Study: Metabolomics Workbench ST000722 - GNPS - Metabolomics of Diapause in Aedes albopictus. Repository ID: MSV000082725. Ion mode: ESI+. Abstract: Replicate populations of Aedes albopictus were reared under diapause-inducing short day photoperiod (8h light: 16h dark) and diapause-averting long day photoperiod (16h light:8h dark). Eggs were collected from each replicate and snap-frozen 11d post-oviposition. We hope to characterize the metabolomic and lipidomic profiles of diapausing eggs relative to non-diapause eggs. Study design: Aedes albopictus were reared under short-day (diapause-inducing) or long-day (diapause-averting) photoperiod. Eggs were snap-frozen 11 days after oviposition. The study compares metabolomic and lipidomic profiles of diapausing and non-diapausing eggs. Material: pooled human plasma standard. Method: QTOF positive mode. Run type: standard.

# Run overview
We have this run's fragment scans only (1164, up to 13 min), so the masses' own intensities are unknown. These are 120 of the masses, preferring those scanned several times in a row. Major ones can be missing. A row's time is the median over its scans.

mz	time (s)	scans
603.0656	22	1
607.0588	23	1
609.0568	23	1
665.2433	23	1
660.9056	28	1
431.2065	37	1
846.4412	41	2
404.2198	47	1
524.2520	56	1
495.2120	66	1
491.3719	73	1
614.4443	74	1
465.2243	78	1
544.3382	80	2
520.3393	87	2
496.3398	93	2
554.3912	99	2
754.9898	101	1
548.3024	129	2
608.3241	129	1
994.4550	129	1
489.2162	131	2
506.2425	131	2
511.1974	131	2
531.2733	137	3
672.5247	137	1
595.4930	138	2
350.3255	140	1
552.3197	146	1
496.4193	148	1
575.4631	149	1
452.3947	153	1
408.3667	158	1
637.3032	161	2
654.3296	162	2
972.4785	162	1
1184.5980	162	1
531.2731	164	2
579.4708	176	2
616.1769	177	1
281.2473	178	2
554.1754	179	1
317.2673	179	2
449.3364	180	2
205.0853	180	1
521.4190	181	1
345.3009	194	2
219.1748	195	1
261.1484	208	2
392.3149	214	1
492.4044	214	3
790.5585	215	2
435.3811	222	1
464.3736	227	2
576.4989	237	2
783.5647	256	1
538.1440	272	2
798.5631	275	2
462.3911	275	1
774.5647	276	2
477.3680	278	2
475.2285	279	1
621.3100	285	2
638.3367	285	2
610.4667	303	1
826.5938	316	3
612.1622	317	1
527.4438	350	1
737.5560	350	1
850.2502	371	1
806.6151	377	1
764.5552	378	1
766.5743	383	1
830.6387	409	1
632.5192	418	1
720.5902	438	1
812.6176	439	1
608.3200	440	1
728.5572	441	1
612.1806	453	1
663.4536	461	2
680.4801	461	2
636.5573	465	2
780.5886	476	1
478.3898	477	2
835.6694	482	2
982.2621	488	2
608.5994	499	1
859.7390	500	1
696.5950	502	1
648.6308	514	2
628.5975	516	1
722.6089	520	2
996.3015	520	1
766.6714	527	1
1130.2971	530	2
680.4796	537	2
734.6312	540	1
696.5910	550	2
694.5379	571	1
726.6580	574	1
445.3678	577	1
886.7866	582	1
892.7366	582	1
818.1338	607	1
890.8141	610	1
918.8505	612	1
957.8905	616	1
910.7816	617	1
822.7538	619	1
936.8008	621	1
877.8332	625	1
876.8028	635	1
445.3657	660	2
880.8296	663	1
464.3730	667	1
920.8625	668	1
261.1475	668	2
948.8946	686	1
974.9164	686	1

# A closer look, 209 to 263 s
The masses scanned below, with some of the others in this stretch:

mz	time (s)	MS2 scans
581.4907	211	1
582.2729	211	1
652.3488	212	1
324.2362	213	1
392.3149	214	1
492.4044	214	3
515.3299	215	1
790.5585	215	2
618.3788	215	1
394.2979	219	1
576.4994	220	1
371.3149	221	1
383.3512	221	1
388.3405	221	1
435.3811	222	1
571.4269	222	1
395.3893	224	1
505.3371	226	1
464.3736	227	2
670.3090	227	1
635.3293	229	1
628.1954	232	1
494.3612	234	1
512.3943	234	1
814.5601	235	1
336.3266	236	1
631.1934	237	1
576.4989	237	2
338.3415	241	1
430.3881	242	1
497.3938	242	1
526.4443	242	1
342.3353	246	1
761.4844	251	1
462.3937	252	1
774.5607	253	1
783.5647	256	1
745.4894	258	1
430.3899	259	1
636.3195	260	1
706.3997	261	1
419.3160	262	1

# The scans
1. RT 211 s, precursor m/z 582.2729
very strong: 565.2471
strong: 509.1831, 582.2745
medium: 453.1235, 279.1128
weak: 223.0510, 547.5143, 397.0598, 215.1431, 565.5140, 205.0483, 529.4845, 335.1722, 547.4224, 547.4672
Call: Tentative composition C29H46NO7P2+.
Annotated peaks:
582.2745 C29H46NO7P2+ (precursor)
565.2471 C29H43O7P2+ (loss of NH3)
509.1831 C25H35O7P2+ (loss of C4H11N)
453.1235 C21H27O7P2+
279.1128 C8H25O6P2+
223.0510 C11H12O3P+

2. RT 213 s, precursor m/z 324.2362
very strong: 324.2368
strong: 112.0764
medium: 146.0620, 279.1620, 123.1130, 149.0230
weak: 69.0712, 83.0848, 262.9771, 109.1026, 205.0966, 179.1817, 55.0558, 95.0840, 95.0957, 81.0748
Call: Small ions: 112.0764 C6H10NO+, 83.0848 C6H11+. Formula: undetermined. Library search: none.

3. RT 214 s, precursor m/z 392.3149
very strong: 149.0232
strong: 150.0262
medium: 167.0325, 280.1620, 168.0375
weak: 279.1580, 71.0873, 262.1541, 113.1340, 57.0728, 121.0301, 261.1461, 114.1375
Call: Tentative composition C24H42NO3+. The call may need more than this one scan.
Annotated peaks:
149.0232 C8H5O3+

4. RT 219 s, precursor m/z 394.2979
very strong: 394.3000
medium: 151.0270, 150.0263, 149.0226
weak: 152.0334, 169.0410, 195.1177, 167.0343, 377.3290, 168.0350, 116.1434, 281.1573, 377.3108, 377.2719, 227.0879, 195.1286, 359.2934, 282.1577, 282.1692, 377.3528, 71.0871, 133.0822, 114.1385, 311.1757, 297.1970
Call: Mass differences fit NH3 to 377.2719. Small ions: 116.1434 C7H18N+. Formula: undetermined. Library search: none.

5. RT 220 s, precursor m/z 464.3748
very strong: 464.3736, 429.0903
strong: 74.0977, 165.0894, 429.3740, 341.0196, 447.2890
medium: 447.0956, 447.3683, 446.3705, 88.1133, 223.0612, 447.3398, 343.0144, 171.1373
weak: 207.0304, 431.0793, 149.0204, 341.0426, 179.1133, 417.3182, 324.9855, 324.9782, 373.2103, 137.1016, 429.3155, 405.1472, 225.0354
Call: Tentative composition C28H50NO4+. A better scan would help confirm this.

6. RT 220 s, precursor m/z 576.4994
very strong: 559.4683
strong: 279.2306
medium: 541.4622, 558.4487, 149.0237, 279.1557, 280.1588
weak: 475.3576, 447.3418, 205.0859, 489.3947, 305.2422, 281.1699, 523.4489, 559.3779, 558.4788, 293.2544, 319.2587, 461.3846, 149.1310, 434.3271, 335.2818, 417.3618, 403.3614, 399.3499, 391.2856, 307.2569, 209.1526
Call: The ion is C36H66NO4+. A better scan would help confirm this.

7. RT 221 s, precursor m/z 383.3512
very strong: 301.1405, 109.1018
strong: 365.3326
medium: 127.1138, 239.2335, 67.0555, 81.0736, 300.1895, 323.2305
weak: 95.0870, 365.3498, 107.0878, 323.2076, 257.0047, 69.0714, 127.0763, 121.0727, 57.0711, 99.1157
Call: The ion is C24H47O3+. This ion alone may not settle the call.

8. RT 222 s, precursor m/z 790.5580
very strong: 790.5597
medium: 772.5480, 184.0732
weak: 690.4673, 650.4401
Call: Tentative composition C42H81NO10P+. Likely class: Glycerophospholipids.
Annotated peaks:
790.5597 C42H81NO10P+ (precursor)
772.5480 C42H79NO9P+ (loss of H2O)
690.4673 C36H69NO9P+
650.4401 C33H65NO9P+
184.0732 C5H15NO4P+

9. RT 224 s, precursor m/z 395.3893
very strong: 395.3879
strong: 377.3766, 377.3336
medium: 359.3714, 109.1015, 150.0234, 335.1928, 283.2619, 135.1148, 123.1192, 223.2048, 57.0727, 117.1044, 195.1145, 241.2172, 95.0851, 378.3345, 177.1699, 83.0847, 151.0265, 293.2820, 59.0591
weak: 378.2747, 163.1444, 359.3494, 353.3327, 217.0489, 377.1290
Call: Tentative composition C26H51O2+. A better scan would help confirm this.

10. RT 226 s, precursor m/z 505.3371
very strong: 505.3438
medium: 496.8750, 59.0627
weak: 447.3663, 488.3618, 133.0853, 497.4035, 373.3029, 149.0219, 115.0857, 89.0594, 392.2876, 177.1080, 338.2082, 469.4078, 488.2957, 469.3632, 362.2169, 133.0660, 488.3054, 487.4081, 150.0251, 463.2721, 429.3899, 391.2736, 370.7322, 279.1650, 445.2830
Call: Small ions: 115.0857 C5H11N2O+, 89.0594 C4H9O2+. Possible markers: 89.0594 (polyethylene glycol unit). Formula: undetermined. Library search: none.

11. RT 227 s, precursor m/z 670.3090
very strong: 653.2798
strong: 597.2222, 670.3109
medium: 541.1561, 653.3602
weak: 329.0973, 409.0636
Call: Ranked ion formulas (unconfirmed): C36H45N3NaO8+, score 0.43; C36H43F3N3O6+, score 0.11. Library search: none.

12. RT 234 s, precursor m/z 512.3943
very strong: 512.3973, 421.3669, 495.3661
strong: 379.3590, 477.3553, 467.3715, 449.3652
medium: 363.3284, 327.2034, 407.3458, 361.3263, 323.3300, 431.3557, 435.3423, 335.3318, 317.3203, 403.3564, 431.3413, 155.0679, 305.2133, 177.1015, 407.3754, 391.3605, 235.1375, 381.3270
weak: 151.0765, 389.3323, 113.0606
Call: Ion C29H54NO6+, likely [M+NH4]+ of C29H50O6; structure open.
Annotated peaks:
512.3973 C29H54NO6+ (precursor)
495.3661 C29H51O6+ (loss of NH3)
477.3553 C29H49O5+ (loss of H2O + NH3)
467.3715 C28H51O5+ (loss of CH3NO)
421.3669 C27H49O3+ (loss of C2H5NO3)
403.3564 C27H47O2+
335.3318 C23H43O+
327.2034 C17H29NO5+•
323.3300 C22H43O+
317.3203 C23H41+
113.0606 C6H9O2+

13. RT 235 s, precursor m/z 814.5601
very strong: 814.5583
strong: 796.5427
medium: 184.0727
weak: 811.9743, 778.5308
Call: Tentative composition C44H81NO10P+. A better scan would help confirm this.

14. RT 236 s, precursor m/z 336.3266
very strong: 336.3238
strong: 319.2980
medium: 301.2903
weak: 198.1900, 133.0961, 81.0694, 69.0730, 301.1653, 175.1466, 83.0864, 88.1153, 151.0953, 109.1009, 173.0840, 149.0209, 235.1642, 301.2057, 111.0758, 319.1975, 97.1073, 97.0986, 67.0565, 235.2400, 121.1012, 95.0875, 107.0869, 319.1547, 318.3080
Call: Mass differences fit H2O + NH3 to 301.2903. Ranked ion formulas (unconfirmed): C22H42NO+, score 0.77. Top candidate: [M+H]+ of C22H41NO. Assuming C22H42NO+: fragment formulas: 319.2980 C22H39O+, 301.2903 C22H37+, 121.1012 C9H13+, 109.1009 C8H13+, 83.0864 C6H11+, 81.0694 C6H9+. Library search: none.

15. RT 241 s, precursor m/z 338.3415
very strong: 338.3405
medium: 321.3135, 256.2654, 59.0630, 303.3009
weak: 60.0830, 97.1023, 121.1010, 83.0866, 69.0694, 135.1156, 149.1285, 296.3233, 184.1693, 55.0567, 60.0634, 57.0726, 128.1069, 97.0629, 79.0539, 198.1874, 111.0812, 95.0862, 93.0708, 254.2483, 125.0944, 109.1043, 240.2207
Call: The ion is C22H44NO+.

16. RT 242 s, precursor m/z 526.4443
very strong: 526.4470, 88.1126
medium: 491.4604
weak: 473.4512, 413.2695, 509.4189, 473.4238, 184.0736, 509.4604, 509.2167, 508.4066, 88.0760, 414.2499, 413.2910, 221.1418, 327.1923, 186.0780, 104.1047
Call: Small ions: 88.1126 C5H14N+. Ranked ion formulas (unconfirmed): C31H60NO5+, score 0.56. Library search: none.

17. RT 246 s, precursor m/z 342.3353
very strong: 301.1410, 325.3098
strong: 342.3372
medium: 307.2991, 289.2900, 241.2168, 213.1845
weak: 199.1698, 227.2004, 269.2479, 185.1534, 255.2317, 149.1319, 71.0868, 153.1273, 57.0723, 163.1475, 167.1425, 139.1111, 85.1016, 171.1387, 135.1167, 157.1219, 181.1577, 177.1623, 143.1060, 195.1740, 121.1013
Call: Tentative composition C21H44NO2+.

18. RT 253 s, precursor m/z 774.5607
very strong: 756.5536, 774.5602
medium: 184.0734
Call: A weak lead: PC 34:2;O, C42H80NO9P, [M+H]+. A better scan would help confirm this.
Annotated peaks:
774.5602 C42H81NO9P+ (precursor)
756.5536 C42H79NO8P+ (loss of H2O)
184.0734 C5H15NO4P+

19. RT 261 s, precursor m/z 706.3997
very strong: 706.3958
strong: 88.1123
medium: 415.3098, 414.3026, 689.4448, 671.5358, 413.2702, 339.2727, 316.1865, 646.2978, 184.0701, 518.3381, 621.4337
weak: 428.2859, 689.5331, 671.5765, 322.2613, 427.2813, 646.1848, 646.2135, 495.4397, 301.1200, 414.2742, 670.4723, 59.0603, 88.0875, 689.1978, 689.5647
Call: Small ions: 88.1123 C5H14N+, 59.0603 C2H7N2+. Formula: undetermined. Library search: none.

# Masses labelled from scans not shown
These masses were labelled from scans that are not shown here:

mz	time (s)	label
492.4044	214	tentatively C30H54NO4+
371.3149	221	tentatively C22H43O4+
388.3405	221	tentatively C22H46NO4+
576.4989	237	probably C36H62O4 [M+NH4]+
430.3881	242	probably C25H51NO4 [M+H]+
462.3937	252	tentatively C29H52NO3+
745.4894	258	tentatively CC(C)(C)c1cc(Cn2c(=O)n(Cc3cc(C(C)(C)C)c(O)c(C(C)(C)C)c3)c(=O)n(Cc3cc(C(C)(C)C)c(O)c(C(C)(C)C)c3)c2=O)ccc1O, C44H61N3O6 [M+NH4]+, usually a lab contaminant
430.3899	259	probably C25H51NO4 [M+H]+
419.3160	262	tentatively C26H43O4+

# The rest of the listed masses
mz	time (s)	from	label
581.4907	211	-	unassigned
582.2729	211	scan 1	tentatively C29H46NO7P2+
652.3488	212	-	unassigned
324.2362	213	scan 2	unassigned
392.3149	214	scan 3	tentatively C24H42NO3+
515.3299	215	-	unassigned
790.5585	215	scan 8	tentatively C42H81NO10P+
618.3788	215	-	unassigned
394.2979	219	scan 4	unassigned
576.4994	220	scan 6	probably C36H66NO4+
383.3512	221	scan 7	probably C24H47O3+
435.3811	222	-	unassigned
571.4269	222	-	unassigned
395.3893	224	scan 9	tentatively C26H51O2+
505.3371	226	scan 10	unassigned
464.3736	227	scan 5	tentatively C28H50NO4+
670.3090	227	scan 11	unassigned
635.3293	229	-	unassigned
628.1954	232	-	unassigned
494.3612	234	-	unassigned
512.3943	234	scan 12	probably C29H50O6 [M+NH4]+
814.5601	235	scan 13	tentatively C44H81NO10P+
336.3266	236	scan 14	unassigned
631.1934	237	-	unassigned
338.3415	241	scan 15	probably C22H44NO+
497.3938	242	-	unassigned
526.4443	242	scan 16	unassigned
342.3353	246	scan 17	tentatively C21H44NO2+
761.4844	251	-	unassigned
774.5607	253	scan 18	tentatively PC 34:2;O, C42H80NO9P [M+H]+
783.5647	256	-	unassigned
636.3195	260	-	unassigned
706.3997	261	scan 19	unassigned